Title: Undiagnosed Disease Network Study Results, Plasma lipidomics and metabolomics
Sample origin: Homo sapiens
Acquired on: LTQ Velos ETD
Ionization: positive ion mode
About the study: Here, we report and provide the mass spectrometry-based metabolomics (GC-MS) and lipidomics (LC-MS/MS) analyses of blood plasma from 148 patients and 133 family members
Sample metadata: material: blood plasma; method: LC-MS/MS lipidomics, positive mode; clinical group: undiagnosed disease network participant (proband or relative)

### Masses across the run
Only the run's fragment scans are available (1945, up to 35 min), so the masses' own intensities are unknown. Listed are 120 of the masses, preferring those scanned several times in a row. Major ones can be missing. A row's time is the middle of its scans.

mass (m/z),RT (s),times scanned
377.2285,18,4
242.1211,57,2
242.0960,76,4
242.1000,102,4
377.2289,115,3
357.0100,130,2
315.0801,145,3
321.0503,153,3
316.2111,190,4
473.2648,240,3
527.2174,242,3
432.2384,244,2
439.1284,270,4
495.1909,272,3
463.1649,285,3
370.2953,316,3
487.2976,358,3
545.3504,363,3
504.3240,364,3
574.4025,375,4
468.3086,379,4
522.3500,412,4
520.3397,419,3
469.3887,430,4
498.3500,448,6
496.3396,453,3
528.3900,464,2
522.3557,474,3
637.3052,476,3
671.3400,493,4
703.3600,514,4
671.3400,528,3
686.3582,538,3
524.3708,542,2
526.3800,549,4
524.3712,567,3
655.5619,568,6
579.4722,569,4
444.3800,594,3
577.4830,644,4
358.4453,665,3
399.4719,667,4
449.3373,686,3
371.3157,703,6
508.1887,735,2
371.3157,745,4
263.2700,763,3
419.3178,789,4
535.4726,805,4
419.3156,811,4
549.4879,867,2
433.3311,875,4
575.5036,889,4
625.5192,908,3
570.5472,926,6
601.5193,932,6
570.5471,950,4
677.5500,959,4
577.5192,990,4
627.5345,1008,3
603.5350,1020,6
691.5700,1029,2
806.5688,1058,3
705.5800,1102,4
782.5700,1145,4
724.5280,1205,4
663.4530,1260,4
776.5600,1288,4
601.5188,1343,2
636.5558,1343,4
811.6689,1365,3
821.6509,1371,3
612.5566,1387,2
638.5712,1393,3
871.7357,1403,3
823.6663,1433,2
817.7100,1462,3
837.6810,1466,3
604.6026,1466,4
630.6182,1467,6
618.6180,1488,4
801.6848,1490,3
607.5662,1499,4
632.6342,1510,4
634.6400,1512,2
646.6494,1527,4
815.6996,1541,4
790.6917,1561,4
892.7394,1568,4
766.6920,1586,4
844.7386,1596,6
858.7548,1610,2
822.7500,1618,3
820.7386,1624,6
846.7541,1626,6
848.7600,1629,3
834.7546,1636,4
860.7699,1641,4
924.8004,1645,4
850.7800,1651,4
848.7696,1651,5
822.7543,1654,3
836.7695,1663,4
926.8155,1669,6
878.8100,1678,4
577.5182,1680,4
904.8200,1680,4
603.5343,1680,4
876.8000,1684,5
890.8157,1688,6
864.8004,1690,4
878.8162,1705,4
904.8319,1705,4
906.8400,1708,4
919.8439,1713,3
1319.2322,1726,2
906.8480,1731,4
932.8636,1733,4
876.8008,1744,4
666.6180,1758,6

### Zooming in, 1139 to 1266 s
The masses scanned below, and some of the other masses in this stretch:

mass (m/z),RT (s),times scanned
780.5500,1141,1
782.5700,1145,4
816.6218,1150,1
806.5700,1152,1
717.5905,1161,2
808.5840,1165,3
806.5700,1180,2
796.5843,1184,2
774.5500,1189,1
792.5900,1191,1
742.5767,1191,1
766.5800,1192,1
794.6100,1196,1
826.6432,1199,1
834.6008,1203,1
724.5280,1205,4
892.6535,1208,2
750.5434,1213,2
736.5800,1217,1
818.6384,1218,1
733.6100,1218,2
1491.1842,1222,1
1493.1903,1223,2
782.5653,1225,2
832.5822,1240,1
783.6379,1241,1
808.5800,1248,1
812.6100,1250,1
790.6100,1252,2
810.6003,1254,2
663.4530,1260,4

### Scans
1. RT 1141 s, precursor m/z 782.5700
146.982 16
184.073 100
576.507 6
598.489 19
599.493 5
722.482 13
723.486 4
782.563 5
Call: Ion formula probably C42H82NNaO8P+. Estimated probability 0.64.
Peak formulas, by exact mass:
  m/z 146.982 C2H5NaO4P+
  m/z 782.563 C42H82NNaO8P+ (precursor)

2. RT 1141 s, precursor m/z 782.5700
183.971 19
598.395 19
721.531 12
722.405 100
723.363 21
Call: Ion formula probably C44H81NO8P+. A better scan would help confirm this. Some main peaks are unassigned, so the spectrum may be mixed.

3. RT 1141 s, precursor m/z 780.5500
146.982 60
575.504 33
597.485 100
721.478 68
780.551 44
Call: Ion C42H80NNaO8P+, likely [M+Na]+ of C42H80NO8P; structure open. Estimated probability 0.83. Class: Glycerophospholipids.
Peak formulas, by exact mass:
  m/z 146.982 C2H5NaO4P+
  m/z 721.478 C39H71NaO8P+ (loss of C3H9N)
  m/z 780.551 C42H80NNaO8P+ (precursor)

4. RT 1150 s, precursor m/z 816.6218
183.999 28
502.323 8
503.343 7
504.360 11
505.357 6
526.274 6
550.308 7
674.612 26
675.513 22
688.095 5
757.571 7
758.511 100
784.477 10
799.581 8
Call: Ion formula probably C44H87N3O8P+. Another ion of the same compound would help confirm this. Some main peaks are unassigned, so the spectrum may be mixed.

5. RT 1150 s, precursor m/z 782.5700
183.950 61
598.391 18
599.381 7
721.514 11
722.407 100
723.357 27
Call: Ion formula probably C42H82NNaO8P+. A better scan would help confirm this. Some main peaks are unassigned, so the spectrum may be mixed.

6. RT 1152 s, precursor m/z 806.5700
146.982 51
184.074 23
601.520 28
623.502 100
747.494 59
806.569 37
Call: Probably PC 36:3, C44H82NO8P, as [M+Na]+. Estimated probability 0.84.
Peak formulas, by exact mass:
  m/z 146.982 C2H5NaO4P+
  m/z 601.520 C39H69O4+
  m/z 747.494 C41H73NaO8P+ (loss of C3H9N)
  m/z 806.569 C44H82NNaO8P+ (precursor)

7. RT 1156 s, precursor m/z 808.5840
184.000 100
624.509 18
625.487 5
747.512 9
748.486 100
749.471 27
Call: The ion is C46H83NO8P+. A better scan would help confirm this. Some main peaks are unassigned, so the spectrum may be mixed.

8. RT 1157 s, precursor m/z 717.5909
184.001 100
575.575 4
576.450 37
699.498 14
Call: Probably PE-Cer 38:1;O2, C40H81N2O6P, as [M+H]+. A better scan would help confirm this. Estimated probability 0.73.
Peak formulas, by exact mass:
  m/z 184.001 C3H7NO6P+
  m/z 575.575 C39H75O2+ (loss of CH7N2O4P)

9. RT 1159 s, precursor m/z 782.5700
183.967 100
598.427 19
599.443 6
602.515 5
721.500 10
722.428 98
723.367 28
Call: Ion formula probably C44H81NO8P+. Some main peaks are unassigned, so the spectrum may be mixed.

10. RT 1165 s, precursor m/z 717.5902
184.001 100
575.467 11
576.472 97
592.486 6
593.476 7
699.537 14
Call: Probably SM 35:1;O2, C40H81N2O6P, as [M+H]+. Estimated probability 0.78.
Peak formulas, by exact mass:
  m/z 184.001 C3H7NO6P+

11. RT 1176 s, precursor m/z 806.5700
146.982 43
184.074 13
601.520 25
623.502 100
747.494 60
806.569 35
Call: Probably PC 36:3, C44H82NO8P, as [M+Na]+. Estimated probability 0.84.
Peak formulas, by exact mass:
  m/z 146.982 C2H5NaO4P+
  m/z 601.520 C39H69O4+
  m/z 747.494 C41H73NaO8P+ (loss of C3H9N)
  m/z 806.569 C44H82NNaO8P+ (precursor)

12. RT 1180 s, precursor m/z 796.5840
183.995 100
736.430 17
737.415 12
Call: Ion formula probably C45H83NO8P+. A better scan would help confirm this. Estimated probability 0.78.

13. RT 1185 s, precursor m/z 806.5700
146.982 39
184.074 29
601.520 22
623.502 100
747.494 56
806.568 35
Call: Probably PC 36:3, C44H82NO8P, as [M+Na]+. Estimated probability 0.84.
Peak formulas, by exact mass:
  m/z 146.982 C2H5NaO4P+
  m/z 601.520 C39H69O4+
  m/z 747.494 C41H73NaO8P+ (loss of C3H9N)
  m/z 806.568 C44H82NNaO8P+ (precursor)

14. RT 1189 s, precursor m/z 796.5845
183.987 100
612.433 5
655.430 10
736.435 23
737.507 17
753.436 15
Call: Ion formula probably C45H83NO8P+. A better scan would help confirm this.

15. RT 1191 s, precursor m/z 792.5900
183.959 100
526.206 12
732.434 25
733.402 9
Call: Ion formula probably C46H83NO7P+. A better scan would help confirm this. Some main peaks are unassigned, so the spectrum may be mixed.

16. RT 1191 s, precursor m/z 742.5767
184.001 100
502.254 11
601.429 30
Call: Tentatively the lipid PC O-34:3 (C42H80NO7P, [M+H]+). A better scan would help confirm this. Estimated probability 0.58.
Peak formulas, by exact mass:
  m/z 184.001 C3H7NO6P+

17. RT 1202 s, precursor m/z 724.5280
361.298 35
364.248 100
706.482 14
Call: Ion formula probably C41H75NO7P+. Estimated probability 0.79.
Peak formulas, by exact mass:
  m/z 361.298 C23H39NO2+•
  m/z 364.248 C21H34NO4+

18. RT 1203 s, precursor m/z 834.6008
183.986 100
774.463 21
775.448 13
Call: Ion formula probably C48H85NO8P+. A better scan would help confirm this.

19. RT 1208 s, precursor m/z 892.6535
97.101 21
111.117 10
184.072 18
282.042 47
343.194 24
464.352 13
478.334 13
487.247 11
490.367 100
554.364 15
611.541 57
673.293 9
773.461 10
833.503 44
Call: Fragments with one fitting formula: 111.117 C8H15+, 97.101 C7H13+.

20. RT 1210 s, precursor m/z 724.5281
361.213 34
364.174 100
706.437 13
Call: Ion formula probably C41H75NO7P+. A better scan would help confirm this.

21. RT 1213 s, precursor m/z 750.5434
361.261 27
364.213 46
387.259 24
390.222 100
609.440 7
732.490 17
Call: Ion formula probably C43H77NO7P+. A better scan would help confirm this.

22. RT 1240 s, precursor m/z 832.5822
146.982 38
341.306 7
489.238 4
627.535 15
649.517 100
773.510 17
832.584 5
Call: Tentatively the lipid PC 38:4 (C46H84NO8P, [M+Na]+). Estimated probability 0.50.
Peak formulas, by exact mass:
  m/z 146.982 C2H5NaO4P+
  m/z 341.306 C21H41O3+
  m/z 489.238 C25H39NaO6P+
  m/z 627.535 C41H71O4+
  m/z 773.510 C43H75NaO8P+ (loss of C3H9N)
  m/z 832.584 C46H84NNaO8P+ (precursor)

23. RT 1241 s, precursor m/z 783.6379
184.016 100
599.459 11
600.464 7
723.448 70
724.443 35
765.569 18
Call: Ion formula probably C45H88N2O6P+. A better scan would help confirm this. Some main peaks are unassigned, so the spectrum may be mixed.

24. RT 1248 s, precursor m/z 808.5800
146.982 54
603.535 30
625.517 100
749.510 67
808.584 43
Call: Ion formula probably C44H84NNaO8P+. Estimated probability 0.64.
Peak formulas, by exact mass:
  m/z 146.982 C2H5NaO4P+
  m/z 603.535 C39H71O4+
  m/z 749.510 C41H75NaO8P+ (loss of C3H9N)
  m/z 808.584 C44H84NNaO8P+ (precursor)

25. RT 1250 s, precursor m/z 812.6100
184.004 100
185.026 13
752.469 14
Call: Ion formula probably C46H85NO8P+. What was isolated is the M+2 isotope of that ion.

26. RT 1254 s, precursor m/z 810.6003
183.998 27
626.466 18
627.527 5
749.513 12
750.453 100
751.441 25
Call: Ion formula probably C46H85NO8P+. A better scan would help confirm this. Some main peaks are unassigned, so the spectrum may be mixed.

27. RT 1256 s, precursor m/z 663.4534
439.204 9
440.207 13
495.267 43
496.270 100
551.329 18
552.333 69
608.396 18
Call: [M+H]+ of C42H63O4P, probably Tris(2,4-di-tert-butylphenyl)phosphate, CC(C)(C)c1ccc(OP(=O)(Oc2ccc(C(C)(C)C)cc2C(C)(C)C)Oc2ccc(C(C)(C)C)cc2C(C)(C)C)c(C(C)(C)C)c1.

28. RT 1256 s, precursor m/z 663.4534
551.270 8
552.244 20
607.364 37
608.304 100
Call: The ion is C42H64O4P+. A better scan would help confirm this. Some main peaks are unassigned, so the spectrum may be mixed.

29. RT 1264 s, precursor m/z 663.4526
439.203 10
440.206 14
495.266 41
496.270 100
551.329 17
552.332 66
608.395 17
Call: [M+H]+ of C42H63O4P, probably Tris(2,4-di-tert-butylphenyl)phosphate, CC(C)(C)c1ccc(OP(=O)(Oc2ccc(C(C)(C)C)cc2C(C)(C)C)Oc2ccc(C(C)(C)C)cc2C(C)(C)C)c(C(C)(C)C)c1.

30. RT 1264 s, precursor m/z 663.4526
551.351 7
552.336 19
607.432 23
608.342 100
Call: The ion is C42H64O4P+. A better scan would help confirm this. Some main peaks are unassigned, so the spectrum may be mixed.

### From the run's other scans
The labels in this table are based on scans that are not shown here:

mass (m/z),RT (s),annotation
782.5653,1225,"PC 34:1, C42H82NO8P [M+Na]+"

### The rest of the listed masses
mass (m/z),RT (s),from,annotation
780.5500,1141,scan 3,probably C42H80NO8P [M+Na]+
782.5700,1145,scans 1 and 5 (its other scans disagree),tentatively C42H82NNaO8P+
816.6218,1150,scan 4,tentatively C44H87N3O8P+ (the spectrum may be mixed)
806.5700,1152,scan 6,"likely PC 36:3, C44H82NO8P [M+Na]+"
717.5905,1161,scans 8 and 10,"likely PE-Cer 38:1;O2, C40H81N2O6P [M+H]+"
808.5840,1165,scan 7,probably C46H83NO8P+ (the spectrum may be mixed)
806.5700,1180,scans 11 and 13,"likely PC 36:3, C44H82NO8P [M+Na]+"
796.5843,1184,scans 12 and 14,tentatively C45H83NO8P+
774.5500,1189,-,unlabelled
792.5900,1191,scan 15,tentatively C46H83NO7P+ (the spectrum may be mixed)
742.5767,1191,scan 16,"tentatively PC O-34:3, C42H80NO7P [M+H]+"
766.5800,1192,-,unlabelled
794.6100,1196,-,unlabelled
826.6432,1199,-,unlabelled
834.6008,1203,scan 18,tentatively C48H85NO8P+
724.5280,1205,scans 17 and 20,tentatively C41H75NO7P+
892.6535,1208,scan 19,unlabelled
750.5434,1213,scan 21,tentatively C43H77NO7P+
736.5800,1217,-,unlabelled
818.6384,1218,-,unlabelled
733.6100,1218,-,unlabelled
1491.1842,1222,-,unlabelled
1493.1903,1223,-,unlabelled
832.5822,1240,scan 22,"tentatively PC 38:4, C46H84NO8P [M+Na]+"
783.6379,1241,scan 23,tentatively C45H88N2O6P+ (the spectrum may be mixed)
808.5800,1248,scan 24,tentatively C44H84NNaO8P+
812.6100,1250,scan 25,perhaps an isotope peak of C46H85NO8P+
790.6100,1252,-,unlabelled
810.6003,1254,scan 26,tentatively C46H85NO8P+ (the spectrum may be mixed)
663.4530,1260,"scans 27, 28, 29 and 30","likely Tris(2,4-di-tert-butylphenyl)phosphate, C42H63O4P [M+H]+, usually a lab contaminant"